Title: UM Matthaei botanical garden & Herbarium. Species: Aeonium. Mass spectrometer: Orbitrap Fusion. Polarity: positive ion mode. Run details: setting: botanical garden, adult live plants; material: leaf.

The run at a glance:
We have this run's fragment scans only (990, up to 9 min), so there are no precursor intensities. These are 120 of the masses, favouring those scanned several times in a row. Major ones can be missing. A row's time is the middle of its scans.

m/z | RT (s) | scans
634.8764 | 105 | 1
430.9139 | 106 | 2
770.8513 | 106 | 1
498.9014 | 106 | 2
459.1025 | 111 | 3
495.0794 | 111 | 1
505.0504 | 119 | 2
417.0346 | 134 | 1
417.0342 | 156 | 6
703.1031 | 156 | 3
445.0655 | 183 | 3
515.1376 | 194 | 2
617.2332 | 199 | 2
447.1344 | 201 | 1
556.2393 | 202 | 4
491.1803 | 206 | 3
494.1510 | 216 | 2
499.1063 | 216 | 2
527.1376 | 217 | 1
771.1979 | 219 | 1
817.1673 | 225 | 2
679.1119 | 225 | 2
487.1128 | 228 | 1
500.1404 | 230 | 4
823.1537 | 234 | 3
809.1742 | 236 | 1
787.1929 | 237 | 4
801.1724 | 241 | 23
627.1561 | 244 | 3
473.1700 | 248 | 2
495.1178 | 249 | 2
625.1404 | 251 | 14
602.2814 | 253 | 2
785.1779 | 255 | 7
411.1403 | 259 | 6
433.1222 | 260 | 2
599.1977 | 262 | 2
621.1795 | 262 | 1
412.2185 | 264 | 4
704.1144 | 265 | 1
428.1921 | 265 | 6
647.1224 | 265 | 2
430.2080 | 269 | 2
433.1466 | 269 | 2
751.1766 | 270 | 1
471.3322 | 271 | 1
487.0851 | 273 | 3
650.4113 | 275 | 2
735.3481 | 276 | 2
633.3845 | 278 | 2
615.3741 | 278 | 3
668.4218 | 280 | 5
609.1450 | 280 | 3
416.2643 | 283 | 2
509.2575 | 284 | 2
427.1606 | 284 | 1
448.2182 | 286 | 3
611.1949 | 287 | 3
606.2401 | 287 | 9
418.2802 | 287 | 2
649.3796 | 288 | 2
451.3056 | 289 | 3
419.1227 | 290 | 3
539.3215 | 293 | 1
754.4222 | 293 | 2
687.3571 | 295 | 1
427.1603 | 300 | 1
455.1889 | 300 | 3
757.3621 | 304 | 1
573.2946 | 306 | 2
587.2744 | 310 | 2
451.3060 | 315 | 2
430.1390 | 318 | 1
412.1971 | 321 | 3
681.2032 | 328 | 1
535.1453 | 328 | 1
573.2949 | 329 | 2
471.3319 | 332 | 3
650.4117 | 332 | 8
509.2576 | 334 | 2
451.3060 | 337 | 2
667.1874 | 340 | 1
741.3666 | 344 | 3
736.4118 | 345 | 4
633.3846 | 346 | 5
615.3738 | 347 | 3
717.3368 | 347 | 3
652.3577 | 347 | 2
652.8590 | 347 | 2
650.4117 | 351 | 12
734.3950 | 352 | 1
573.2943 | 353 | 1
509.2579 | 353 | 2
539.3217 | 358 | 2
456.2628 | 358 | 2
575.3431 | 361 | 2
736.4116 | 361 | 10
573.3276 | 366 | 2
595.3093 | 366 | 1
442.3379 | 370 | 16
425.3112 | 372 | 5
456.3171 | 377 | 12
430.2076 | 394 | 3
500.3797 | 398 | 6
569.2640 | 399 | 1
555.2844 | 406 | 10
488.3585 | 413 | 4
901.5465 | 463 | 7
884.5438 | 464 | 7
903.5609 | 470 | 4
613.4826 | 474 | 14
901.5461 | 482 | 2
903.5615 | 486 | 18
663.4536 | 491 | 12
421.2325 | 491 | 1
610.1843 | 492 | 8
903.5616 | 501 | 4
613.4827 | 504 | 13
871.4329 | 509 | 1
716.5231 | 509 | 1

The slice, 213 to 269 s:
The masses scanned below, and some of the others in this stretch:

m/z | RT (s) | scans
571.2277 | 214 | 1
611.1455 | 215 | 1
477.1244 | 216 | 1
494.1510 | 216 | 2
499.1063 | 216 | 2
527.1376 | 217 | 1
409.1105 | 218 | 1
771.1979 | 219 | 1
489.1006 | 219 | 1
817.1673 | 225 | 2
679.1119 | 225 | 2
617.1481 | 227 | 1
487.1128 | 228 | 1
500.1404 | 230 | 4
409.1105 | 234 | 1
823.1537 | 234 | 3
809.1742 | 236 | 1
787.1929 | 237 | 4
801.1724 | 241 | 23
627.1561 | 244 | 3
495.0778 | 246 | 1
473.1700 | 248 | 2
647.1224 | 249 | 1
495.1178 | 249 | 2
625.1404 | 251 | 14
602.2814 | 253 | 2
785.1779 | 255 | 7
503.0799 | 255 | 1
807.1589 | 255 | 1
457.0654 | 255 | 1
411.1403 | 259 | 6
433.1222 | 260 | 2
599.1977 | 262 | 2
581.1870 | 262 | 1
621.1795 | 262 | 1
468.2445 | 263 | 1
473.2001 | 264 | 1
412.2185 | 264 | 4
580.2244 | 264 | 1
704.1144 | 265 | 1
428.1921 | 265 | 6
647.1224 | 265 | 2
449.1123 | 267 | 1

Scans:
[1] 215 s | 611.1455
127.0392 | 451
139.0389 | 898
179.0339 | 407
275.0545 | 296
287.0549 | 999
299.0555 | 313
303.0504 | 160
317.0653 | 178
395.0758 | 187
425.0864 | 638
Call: Small ions: 127.0392 C6H7O3+. No formula scored well. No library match.

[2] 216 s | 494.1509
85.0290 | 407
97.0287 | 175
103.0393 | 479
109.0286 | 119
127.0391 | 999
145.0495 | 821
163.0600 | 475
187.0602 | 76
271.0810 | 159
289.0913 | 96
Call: Likely formula C19H24O14 ([M+NH4]+, ion C19H28NO14+). Confidence 0.91.
Peaks:
289.0913 C12H17O8+
271.0810 C12H15O7+
187.0602 C8H11O5+
163.0600 C6H11O5+
145.0495 C6H9O4+
127.0391 C6H7O3+
109.0286 C6H5O2+
103.0393 C4H7O3+
97.0287 C5H5O2+
85.0290 C4H5O2+
Structure candidates for C19H24O14 [M+NH4]+, most likely first:
6% CC(O)(CC(=O)O)CC(=O)OCC1OC(Oc2cc(C(=O)O)cc(O)c2O)C(O)C(O)C1O (in silico)
4% CC(O)(CC(=O)O)CC(=O)OCC1OC(Oc2c(O)cc(C(=O)O)cc2O)C(O)C(O)C1O (in silico)
90% not listed

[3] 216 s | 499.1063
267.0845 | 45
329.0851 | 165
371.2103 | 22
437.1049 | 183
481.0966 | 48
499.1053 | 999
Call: Appears at about the same time as scan 2, and the two masses fit one molecule, C19H24O14, as [M+NH4]+ there and [M+Na]+ here. The ion is then C19H24NaO14+.
Peaks:
499.1053 C19H24NaO14+ precursor
481.0966 C19H22NaO13+ loss of H2O
437.1049 C18H22NaO11+ loss of CH2O3
329.0851 C12H18NaO9+ loss of C7H6O5
267.0845 C11H16NaO6+

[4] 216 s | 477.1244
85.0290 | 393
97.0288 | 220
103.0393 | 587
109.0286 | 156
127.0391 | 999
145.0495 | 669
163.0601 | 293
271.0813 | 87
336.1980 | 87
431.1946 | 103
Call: Appears at about the same time as scan 2, and the two masses fit one molecule, C19H24O14, as [M+NH4]+ there and [M+H]+ here. That would make the ion C19H25O14+.
Peaks:
271.0813 C12H15O7+
163.0601 C6H11O5+
145.0495 C6H9O4+
127.0391 C6H7O3+
109.0286 C6H5O2+
103.0393 C4H7O3+
97.0288 C5H5O2+
85.0290 C4H5O2+

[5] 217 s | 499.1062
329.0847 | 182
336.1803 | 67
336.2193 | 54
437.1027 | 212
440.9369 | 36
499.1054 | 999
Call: Comes out with scan 2, and together they fit one molecule, C19H24O14, as [M+NH4]+ there and [M+Na]+ here. So this ion is probably C19H24NaO14+.

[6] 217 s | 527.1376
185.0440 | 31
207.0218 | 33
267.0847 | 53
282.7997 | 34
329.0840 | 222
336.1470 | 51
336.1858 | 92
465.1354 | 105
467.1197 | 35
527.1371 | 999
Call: Composition C21H28NaO14+; not identified further. Confidence 0.91.
Peaks:
527.1371 C21H28NaO14+ precursor
467.1197 C21H23O12+
465.1354 C20H26NaO11+ loss of CH2O3
329.0840 C12H18NaO9+ loss of C9H10O5
267.0847 C11H16NaO6+
185.0440 C8H9O5+

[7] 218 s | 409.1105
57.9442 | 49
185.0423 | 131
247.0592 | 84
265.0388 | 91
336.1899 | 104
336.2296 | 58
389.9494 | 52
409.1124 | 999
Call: Ion formula probably C17H22NaO10+.

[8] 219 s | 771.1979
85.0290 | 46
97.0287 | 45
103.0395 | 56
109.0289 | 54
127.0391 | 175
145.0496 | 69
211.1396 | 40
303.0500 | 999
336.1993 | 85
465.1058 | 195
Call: Likely formula C33H38O21 ([M+H]+, ion C33H39O21+). Confidence 0.92.
Peaks:
303.0500 C15H11O7+
145.0496 C6H9O4+
127.0391 C6H7O3+
109.0289 C6H5O2+
103.0395 C4H7O3+
97.0287 C5H5O2+
85.0290 C4H5O2+

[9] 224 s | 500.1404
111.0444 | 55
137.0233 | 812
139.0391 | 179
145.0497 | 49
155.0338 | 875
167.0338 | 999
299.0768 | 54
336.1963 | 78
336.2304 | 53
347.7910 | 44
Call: Likely formula C21H22O13 ([M+NH4]+, ion C21H26NO13+). Confidence 0.98.
Peaks:
299.0768 C13H15O8+
167.0338 C8H7O4+
155.0338 C7H7O4+
145.0497 C6H9O4+
139.0391 C7H7O3+
137.0233 C7H5O3+
111.0444 C6H7O2+
Structure candidates for C21H22O13 [M+NH4]+, most likely first:
15% O=C(O)Cc1c(O)cc(OC2OC(CO)C(O)C(O)C2O)cc1OC(=O)c1ccc(O)c(O)c1
4% O=C(O)Cc1c(O)cc(O)cc1OC1OC(COC(=O)c2ccc(O)c(O)c2)C(O)C(O)C1O (in silico)
81% not listed

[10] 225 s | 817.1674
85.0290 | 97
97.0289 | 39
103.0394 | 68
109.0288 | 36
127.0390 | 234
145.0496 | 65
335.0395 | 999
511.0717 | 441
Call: Likely formula C33H36O24 ([M+H]+, ion C33H37O24+). Confidence 0.88.
Peaks:
511.0717 C21H19O15+
335.0395 C15H11O9+
145.0496 C6H9O4+
127.0390 C6H7O3+
103.0394 C4H7O3+
85.0290 C4H5O2+

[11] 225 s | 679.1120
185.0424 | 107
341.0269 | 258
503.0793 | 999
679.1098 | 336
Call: Likely formula C27H28O19 ([M+Na]+, ion C27H28NaO19+). Confidence 0.81.
Peaks:
679.1098 C27H28NaO19+ precursor
503.0793 C21H20NaO13+ loss of C6H8O6
341.0269 C15H10NaO8+
185.0424 C6H10NaO5+
Structure candidates for C27H28O19 [M+Na]+, most likely first:
8% Gossypetin 8-glucuronide 3-glucoside, O=C(O)C1OC(Oc2c(O)cc(O)c3c(=O)c(OC4OC(CO)C(O)C(O)C4O)c(-c4ccc(O)c(O)c4)oc23)C(O)C(O)C1O
7% Gossypetin 3-glucuronide-8-glucoside, O=C(O)C1OC(Oc2c(-c3ccc(O)c(O)c3)oc3c(OC4OC(CO)C(O)C(O)C4O)c(O)cc(O)c3c2=O)C(O)C(O)C1O
85% not listed

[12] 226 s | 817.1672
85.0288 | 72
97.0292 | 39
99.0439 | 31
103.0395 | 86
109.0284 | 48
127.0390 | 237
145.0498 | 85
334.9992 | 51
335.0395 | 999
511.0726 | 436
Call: Likely formula C33H36O24 ([M+H]+, ion C33H37O24+). Confidence 0.88.
Peaks:
511.0726 C21H19O15+
335.0395 C15H11O9+
145.0498 C6H9O4+
127.0390 C6H7O3+
109.0284 C6H5O2+
103.0395 C4H7O3+
85.0288 C4H5O2+

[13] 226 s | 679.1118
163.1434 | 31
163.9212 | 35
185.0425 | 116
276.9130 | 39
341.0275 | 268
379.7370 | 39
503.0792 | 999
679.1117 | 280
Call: Likely formula C27H28O19 ([M+Na]+, ion C27H28NaO19+). Confidence 0.81.
Peaks:
679.1117 C27H28NaO19+ precursor
503.0792 C21H20NaO13+ loss of C6H8O6
341.0275 C15H10NaO8+
185.0425 C6H10NaO5+
Structure candidates for C27H28O19 [M+Na]+, most likely first:
8% Gossypetin 8-glucuronide 3-glucoside, O=C(O)C1OC(Oc2c(O)cc(O)c3c(=O)c(OC4OC(CO)C(O)C(O)C4O)c(-c4ccc(O)c(O)c4)oc23)C(O)C(O)C1O
7% Gossypetin 3-glucuronide-8-glucoside, O=C(O)C1OC(Oc2c(-c3ccc(O)c(O)c3)oc3c(OC4OC(CO)C(O)C(O)C4O)c(O)cc(O)c3c2=O)C(O)C(O)C1O
85% not listed

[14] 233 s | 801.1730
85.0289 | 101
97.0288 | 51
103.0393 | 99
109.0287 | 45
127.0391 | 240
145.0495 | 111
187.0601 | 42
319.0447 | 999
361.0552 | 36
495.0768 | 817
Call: Likely formula C33H36O23 ([M+H]+, ion C33H37O23+). Confidence 0.97.
Peaks:
495.0768 C21H19O14+
319.0447 C15H11O8+
187.0601 C8H11O5+
145.0495 C6H9O4+
127.0391 C6H7O3+
109.0287 C6H5O2+
103.0393 C4H7O3+
97.0288 C5H5O2+
85.0289 C4H5O2+
Structure candidates for C33H36O23 [M+H]+, most likely first:
11% CC(O)(CC(=O)O)CC(=O)OCC1OC(Oc2cc3oc(-c4cc(O)c(O)c(OC5OC(C(=O)O)C(O)C(O)C5O)c4)cc(=O)c3c(O)c2O)C(O)C(O)C1O (in silico)
89% not listed

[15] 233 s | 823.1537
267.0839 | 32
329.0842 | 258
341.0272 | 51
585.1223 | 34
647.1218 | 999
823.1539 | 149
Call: Likely formula C33H36O23 ([M+Na]+, ion C33H36NaO23+). Confidence 0.97. Class: Flavonoids.
Peaks:
823.1539 C33H36NaO23+ precursor
647.1218 C27H28NaO17+ loss of C6H8O6
341.0272 C15H10NaO8+
329.0842 C12H18NaO9+

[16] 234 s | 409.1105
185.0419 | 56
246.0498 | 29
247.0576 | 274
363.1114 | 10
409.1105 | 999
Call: Likely formula C17H22O10 ([M+Na]+, ion C17H22NaO10+). Confidence 1.00. Class: Organooxygen compounds.
Peaks:
409.1105 C17H22NaO10+ precursor
247.0576 C11H12NaO5+ loss of C6H10O5
246.0498 C11H11NaO5+•
185.0419 C6H10NaO5+
Structure candidates for C17H22O10 [M+Na]+, most likely first:
48% Sinapic acid O-glucoside, COc1cc(C=CC(=O)O)cc(OC)c1OC1OC(CO)C(O)C(O)C1O
3% Sinapoylhexoside, COc1cc(C=CC(=O)OC2OC(CO)C(O)C(O)C2O)cc(OC)c1O
49% not listed

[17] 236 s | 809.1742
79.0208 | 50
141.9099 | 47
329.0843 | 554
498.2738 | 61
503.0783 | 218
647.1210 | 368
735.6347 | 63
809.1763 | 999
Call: Composition C33H38NaO22+; not identified further. Confidence 0.92.
Peaks:
809.1763 C33H38NaO22+ precursor
647.1210 C27H28NaO17+ loss of C6H10O5
503.0783 C21H20NaO13+
329.0843 C12H18NaO9+

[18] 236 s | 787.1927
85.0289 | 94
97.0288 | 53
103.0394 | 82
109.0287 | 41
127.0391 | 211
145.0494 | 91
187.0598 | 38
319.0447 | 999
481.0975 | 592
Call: Likely formula C33H38O22 ([M+H]+, ion C33H39O22+). Confidence 0.98.
Peaks:
481.0975 C21H21O13+
319.0447 C15H11O8+
145.0494 C6H9O4+
127.0391 C6H7O3+
109.0287 C6H5O2+
103.0394 C4H7O3+
97.0288 C5H5O2+
85.0289 C4H5O2+

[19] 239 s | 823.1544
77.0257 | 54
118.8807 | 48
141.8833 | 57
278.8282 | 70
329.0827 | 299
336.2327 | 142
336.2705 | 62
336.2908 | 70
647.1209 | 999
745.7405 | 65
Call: Likely formula C33H36O23 ([M+Na]+, ion C33H36NaO23+). Confidence 0.90. Class: Flavonoids. A better scan would help confirm this.
Peaks:
647.1209 C27H28NaO17+ loss of C6H8O6
329.0827 C21H13O4+

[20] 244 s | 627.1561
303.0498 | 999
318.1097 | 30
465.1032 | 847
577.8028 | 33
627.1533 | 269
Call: Composition C27H31O17+; not identified further. Confidence 1.00.
Peaks:
627.1533 C27H31O17+ precursor
465.1032 C21H21O12+ loss of C6H10O5
303.0498 C15H11O7+
Structure candidates for C27H30O17 [M+H]+, most likely first:
12% q-Gal-glu, O=c1c(OC2OC(CO)C(O)C(O)C2O)c(-c2ccc(O)c(O)c2)oc2cc(OC3OC(CO)C(O)C(O)C3O)cc(O)c12
88% not listed

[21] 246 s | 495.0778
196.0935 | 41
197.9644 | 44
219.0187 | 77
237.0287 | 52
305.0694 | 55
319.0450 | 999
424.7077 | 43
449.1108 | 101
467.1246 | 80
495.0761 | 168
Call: [M+H]+ of C21H18O14; a weak lead is Hibifolin, O=C(O)C1OC(Oc2c(O)cc(O)c3c(=O)c(O)c(-c4ccc(O)c(O)c4)oc23)C(O)C(O)C1O or something close to it. Confidence 0.53.
Peaks:
495.0761 C21H19O14+ precursor
319.0450 C15H11O8+ loss of C6H8O6
Structure candidates for C21H18O14 [M+H]+, most likely first:
43% Hibifolin, O=C(O)C1OC(Oc2c(O)cc(O)c3c(=O)c(O)c(-c4ccc(O)c(O)c4)oc23)C(O)C(O)C1O
57% not listed

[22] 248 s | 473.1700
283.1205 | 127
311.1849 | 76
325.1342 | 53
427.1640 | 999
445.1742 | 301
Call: Losses from the precursor: CO to 445.1742, CH2O2 to 427.1640. Ranked ion formulas (unconfirmed): C19H29N4O8S+, score 0.10. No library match.

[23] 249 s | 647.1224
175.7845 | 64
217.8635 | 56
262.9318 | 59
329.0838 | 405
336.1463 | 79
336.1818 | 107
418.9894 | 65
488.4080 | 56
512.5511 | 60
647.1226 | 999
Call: Ion formula probably C27H28NaO17+.

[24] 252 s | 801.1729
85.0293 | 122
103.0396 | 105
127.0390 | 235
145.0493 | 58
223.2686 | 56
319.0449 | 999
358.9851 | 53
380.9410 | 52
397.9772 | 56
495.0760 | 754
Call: Likely formula C33H36O23 ([M+H]+, ion C33H37O23+). Confidence 0.96.
Peaks:
495.0760 C21H19O14+
319.0449 C15H11O8+
145.0493 C6H9O4+
127.0390 C6H7O3+
103.0396 C4H7O3+
85.0293 C4H5O2+
Structure candidates for C33H36O23 [M+H]+, most likely first:
11% CC(O)(CC(=O)O)CC(=O)OCC1OC(Oc2cc3oc(-c4cc(O)c(O)c(OC5OC(C(=O)O)C(O)C(O)C5O)c4)cc(=O)c3c(O)c2O)C(O)C(O)C1O (in silico)
89% not listed

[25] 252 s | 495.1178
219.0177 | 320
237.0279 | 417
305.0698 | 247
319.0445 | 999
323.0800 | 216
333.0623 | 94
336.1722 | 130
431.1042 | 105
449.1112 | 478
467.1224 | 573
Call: Losses from the precursor: CO to 467.1224, CH2O2 to 449.1112. Ranked ion formulas (unconfirmed): C24H25NaO8P+, score 0.25; C20H23N4O9S+, score 0.14. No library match.

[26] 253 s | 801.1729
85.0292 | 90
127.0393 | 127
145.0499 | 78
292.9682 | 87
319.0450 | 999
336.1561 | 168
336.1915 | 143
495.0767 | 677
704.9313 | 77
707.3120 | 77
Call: Likely formula C33H36O23 ([M+H]+, ion C33H37O23+). Confidence 0.93. Class: Flavonoids.
Peaks:
495.0767 C21H19O14+
336.1561 C18H24O6+•
319.0450 C15H11O8+
145.0499 C6H9O4+
127.0393 C6H7O3+
85.0292 C4H5O2+
Structure candidates for C33H36O23 [M+H]+, most likely first:
11% CC(O)(CC(=O)O)CC(=O)OCC1OC(Oc2cc3oc(-c4cc(O)c(O)c(OC5OC(C(=O)O)C(O)C(O)C5O)c4)cc(=O)c3c(O)c2O)C(O)C(O)C1O (in silico)
89% not listed

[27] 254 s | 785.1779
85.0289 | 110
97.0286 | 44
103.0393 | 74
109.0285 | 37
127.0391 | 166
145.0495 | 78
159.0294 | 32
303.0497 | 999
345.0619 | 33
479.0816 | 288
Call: Likely formula C33H36O22 ([M+H]+, ion C33H37O22+). Confidence 0.99.
Peaks:
479.0816 C21H19O13+
303.0497 C15H11O7+
145.0495 C6H9O4+
127.0391 C6H7O3+
103.0393 C4H7O3+
97.0286 C5H5O2+
85.0289 C4H5O2+

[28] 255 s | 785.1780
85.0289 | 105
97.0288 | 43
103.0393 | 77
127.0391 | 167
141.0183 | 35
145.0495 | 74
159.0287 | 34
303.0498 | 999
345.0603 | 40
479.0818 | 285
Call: Likely formula C33H36O22 ([M+H]+, ion C33H37O22+). Confidence 0.99.
Peaks:
479.0818 C21H19O13+
345.0603 C17H13O8+
303.0498 C15H11O7+
145.0495 C6H9O4+
127.0391 C6H7O3+
103.0393 C4H7O3+
97.0288 C5H5O2+
85.0289 C4H5O2+

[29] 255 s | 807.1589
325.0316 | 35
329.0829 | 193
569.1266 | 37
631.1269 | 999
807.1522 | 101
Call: Comes out with scan 27, and together they fit one molecule, C33H36O22, as [M+H]+ there and [M+Na]+ here. The ion is then C33H36NaO22+.
Peaks:
807.1522 C33H36NaO22+ precursor
631.1269 C27H28NaO16+ loss of C6H8O6

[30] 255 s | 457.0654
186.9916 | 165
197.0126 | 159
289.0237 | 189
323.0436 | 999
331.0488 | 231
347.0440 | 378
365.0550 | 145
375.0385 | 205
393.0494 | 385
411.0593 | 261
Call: Reads as metal adduct ion. Confidence 0.74.

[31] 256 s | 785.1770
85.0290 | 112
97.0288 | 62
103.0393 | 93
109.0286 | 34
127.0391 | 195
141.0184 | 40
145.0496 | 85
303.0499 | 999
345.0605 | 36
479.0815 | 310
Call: Likely formula C33H36O22 ([M+H]+, ion C33H37O22+). Confidence 0.99.
Peaks:
479.0815 C21H19O13+
303.0499 C15H11O7+
145.0496 C6H9O4+
127.0391 C6H7O3+
103.0393 C4H7O3+
97.0288 C5H5O2+
85.0290 C4H5O2+

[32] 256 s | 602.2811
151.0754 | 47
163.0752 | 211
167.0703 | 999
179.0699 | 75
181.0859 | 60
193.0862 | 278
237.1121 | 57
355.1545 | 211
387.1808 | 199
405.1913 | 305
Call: [M+NH4]+ of C28H40O13; a weak lead is COc1cc(CC(CO)C(COC2OC(CO)C(O)C(O)C2O)Cc2cc(OC)c(O)c(OC)c2)cc(OC)c1O or something close to it. Confidence 0.51.
Peaks:
405.1913 C22H29O7+ loss of C6H15NO6
237.1121 C13H17O4+
193.0862 C11H13O3+
181.0859 C10H13O3+
179.0699 C10H11O3+
167.0703 C9H11O3+
163.0752 C10H11O2+
151.0754 C9H11O2+
Structure candidates for C28H40O13 [M+NH4]+, most likely first:
23% COc1cc(CC(CO)C(COC2OC(CO)C(O)C(O)C2O)Cc2cc(OC)c(O)c(OC)c2)cc(OC)c1O
4% COCC(Cc1cc(OC)c(O)c(OC)c1)C(COC1OC(CO)C(O)C(O)C1O)Cc1cc(O)c(O)c(OC)c1
3% COc1cc(CC(CO)C(CO)Cc2cc(OC)c(OC3OC(CO)C(O)C(O)C3O)c(OC)c2)cc(OC)c1O
70% not listed

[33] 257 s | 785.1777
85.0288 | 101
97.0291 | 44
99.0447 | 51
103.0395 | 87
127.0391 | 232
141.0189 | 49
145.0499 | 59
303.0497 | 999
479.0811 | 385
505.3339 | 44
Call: Likely formula C33H36O22 ([M+H]+, ion C33H37O22+). Confidence 0.98.
Peaks:
479.0811 C21H19O13+
303.0497 C15H11O7+
145.0499 C6H9O4+
141.0189 C6H5O4+
127.0391 C6H7O3+
103.0395 C4H7O3+
99.0447 C5H7O2+
97.0291 C5H5O2+
85.0288 C4H5O2+

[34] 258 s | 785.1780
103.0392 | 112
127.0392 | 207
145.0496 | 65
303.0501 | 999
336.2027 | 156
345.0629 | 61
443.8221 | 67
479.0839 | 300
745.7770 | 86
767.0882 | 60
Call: Likely formula C33H36O22 ([M+H]+, ion C33H37O22+). Confidence 0.95.
Peaks:
479.0839 C21H19O13+
303.0501 C15H11O7+
145.0496 C6H9O4+
127.0392 C6H7O3+
103.0392 C4H7O3+

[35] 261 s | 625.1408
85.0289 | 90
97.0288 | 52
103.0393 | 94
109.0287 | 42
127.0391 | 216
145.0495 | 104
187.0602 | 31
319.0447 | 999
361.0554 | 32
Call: Likely formula C27H28O17 ([M+H]+, ion C27H29O17+). Confidence 0.99.
Peaks:
319.0447 C15H11O8+
145.0495 C6H9O4+
127.0391 C6H7O3+
109.0287 C6H5O2+
103.0393 C4H7O3+
97.0288 C5H5O2+
85.0289 C4H5O2+

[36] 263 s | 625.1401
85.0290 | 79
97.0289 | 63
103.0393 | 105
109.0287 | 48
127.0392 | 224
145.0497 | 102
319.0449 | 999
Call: Composition C27H29O17+; not identified further. Confidence 1.00.
Peaks:
319.0449 C15H11O8+
145.0497 C6H9O4+
127.0392 C6H7O3+
109.0287 C6H5O2+
103.0393 C4H7O3+
97.0289 C5H5O2+
85.0290 C4H5O2+

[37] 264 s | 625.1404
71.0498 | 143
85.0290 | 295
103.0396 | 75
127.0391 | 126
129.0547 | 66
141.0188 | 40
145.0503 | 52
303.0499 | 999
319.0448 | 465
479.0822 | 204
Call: Likely formula C27H28O17 ([M+H]+, ion C27H29O17+). Confidence 0.94.
Peaks:
479.0822 C21H19O13+ loss of C6H10O4
319.0448 C15H11O8+
303.0499 C15H11O7+
145.0503 C6H9O4+
141.0188 C6H5O4+
129.0547 C6H9O3+
127.0391 C6H7O3+
103.0396 C4H7O3+
85.0290 C4H5O2+
71.0498 C4H7O+

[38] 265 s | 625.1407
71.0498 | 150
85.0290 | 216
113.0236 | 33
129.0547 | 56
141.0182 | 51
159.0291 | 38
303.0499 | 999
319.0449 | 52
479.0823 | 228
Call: Likely formula C27H28O17 ([M+H]+, ion C27H29O17+). Confidence 0.98.
Peaks:
479.0823 C21H19O13+ loss of C6H10O4
319.0449 C15H11O8+
303.0499 C15H11O7+
141.0182 C6H5O4+
129.0547 C6H9O3+
85.0290 C4H5O2+
71.0498 C4H7O+

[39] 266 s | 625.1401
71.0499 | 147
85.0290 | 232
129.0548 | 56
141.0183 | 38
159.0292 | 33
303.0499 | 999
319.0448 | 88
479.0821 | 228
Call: Likely formula C27H28O17 ([M+H]+, ion C27H29O17+). Confidence 0.98.
Peaks:
479.0821 C21H19O13+ loss of C6H10O4
319.0448 C15H11O8+
303.0499 C15H11O7+
129.0548 C6H9O3+
85.0290 C4H5O2+
71.0499 C4H7O+

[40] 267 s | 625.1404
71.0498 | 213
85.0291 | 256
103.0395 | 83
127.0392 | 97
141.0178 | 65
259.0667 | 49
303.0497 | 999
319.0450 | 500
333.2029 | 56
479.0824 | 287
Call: Likely formula C27H28O17 ([M+H]+, ion C27H29O17+). Confidence 0.93. Class: Flavonoids.
Peaks:
479.0824 C21H19O13+ loss of C6H10O4
319.0450 C15H11O8+
303.0497 C15H11O7+
259.0667 C7H15O10+
141.0178 C6H5O4+
127.0392 C6H7O3+
103.0395 C4H7O3+
85.0291 C4H5O2+
71.0498 C4H7O+

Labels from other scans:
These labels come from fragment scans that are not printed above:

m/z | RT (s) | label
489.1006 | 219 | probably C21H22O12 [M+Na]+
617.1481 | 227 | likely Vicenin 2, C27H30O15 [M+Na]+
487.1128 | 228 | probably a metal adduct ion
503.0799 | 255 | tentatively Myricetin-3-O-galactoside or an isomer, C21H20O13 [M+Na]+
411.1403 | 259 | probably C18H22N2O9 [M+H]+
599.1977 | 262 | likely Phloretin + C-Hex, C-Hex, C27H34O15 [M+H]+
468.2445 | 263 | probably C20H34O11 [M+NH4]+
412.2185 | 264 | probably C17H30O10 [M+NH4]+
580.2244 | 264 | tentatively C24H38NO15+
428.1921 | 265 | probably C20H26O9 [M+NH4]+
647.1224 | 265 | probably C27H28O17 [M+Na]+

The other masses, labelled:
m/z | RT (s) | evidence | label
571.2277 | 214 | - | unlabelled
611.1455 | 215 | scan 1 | unlabelled
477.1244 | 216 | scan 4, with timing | probably [M+H]+ of the molecule that gives 494.1510 (C19H24O14)
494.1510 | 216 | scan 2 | probably C19H24O14 [M+NH4]+
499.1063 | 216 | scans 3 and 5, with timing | probably [M+Na]+ of the molecule that gives 494.1510 (C19H24O14)
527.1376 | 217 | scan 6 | C21H28NaO14+
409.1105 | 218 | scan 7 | tentatively C17H22NaO10+
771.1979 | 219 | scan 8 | probably C33H38O21 [M+H]+
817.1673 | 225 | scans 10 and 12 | probably C33H36O24 [M+H]+
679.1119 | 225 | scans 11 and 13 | probably C27H28O19 [M+Na]+
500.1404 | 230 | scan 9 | probably C21H22O13 [M+NH4]+
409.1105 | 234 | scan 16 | probably C17H22O10 [M+Na]+
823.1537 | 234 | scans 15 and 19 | probably C33H36O23 [M+Na]+
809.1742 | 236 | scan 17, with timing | probably [M+Na]+ of the molecule that gives 787.1929 (C33H38O22)
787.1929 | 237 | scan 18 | probably C33H38O22 [M+H]+
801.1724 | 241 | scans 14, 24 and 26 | probably C33H36O23 [M+H]+
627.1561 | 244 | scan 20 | C27H31O17+
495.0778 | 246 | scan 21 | tentatively Hibifolin or an isomer, C21H18O14 [M+H]+
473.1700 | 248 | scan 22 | unlabelled
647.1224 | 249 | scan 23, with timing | probably [M+Na]+ of the molecule that gives 625.1404 (C27H28O17)
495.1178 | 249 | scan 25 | unlabelled
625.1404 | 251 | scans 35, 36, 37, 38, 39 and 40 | probably C27H28O17 [M+H]+
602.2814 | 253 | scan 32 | tentatively COc1cc(CC(CO)C(COC2OC(CO)C(O)C(O)C2O)Cc2cc(OC)c(O)c(OC)c2)cc(OC)c1O or an isomer, C28H40O13 [M+NH4]+
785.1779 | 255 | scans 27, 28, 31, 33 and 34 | probably C33H36O22 [M+H]+
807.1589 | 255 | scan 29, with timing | probably [M+Na]+ of the molecule that gives 785.1779 (C33H36O22)
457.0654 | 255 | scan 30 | probably a metal adduct ion
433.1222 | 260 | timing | probably [M+Na]+ of the molecule that gives 411.1403 (C18H22N2O9)
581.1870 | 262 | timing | probably [M+H-H2O]+ of the molecule that gives 599.1977 (likely Phloretin + C-Hex, C-Hex)
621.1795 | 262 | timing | probably [M+Na]+ of the molecule that gives 599.1977 (likely Phloretin + C-Hex, C-Hex)
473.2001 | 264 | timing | probably [M+Na]+ of the molecule that gives 468.2445 (C20H34O11)
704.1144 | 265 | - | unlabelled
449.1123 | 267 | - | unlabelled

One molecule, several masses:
- At 216 s, 3 masses probably come from one molecule, C19H24O14: 494.1510 [M+NH4]+, 477.1244 [M+H]+ and 499.1063 [M+Na]+.
- At 237 s, 2 masses probably come from one molecule, C33H38O22: 787.1929 [M+H]+ and 809.1742 [M+Na]+.
- At 251 s, 2 masses probably come from one molecule, C27H28O17: 625.1404 [M+H]+ and 647.1224 [M+Na]+.
- At 255 s, 2 masses probably come from one molecule, C33H36O22: 785.1779 [M+H]+ and 807.1589 [M+Na]+.
- At 259 s, 2 masses probably come from one molecule, C18H22N2O9: 411.1403 [M+H]+ and 433.1222 [M+Na]+.
- At 262 s, 3 masses probably come from one molecule, likely Phloretin + C-Hex, C-Hex (C27H34O15): 599.1977 [M+H]+, 621.1795 [M+Na]+ and 581.1870 [M+H-H2O]+.
- At 263 s, 2 masses probably come from one molecule, C20H34O11: 468.2445 [M+NH4]+ and 473.2001 [M+Na]+.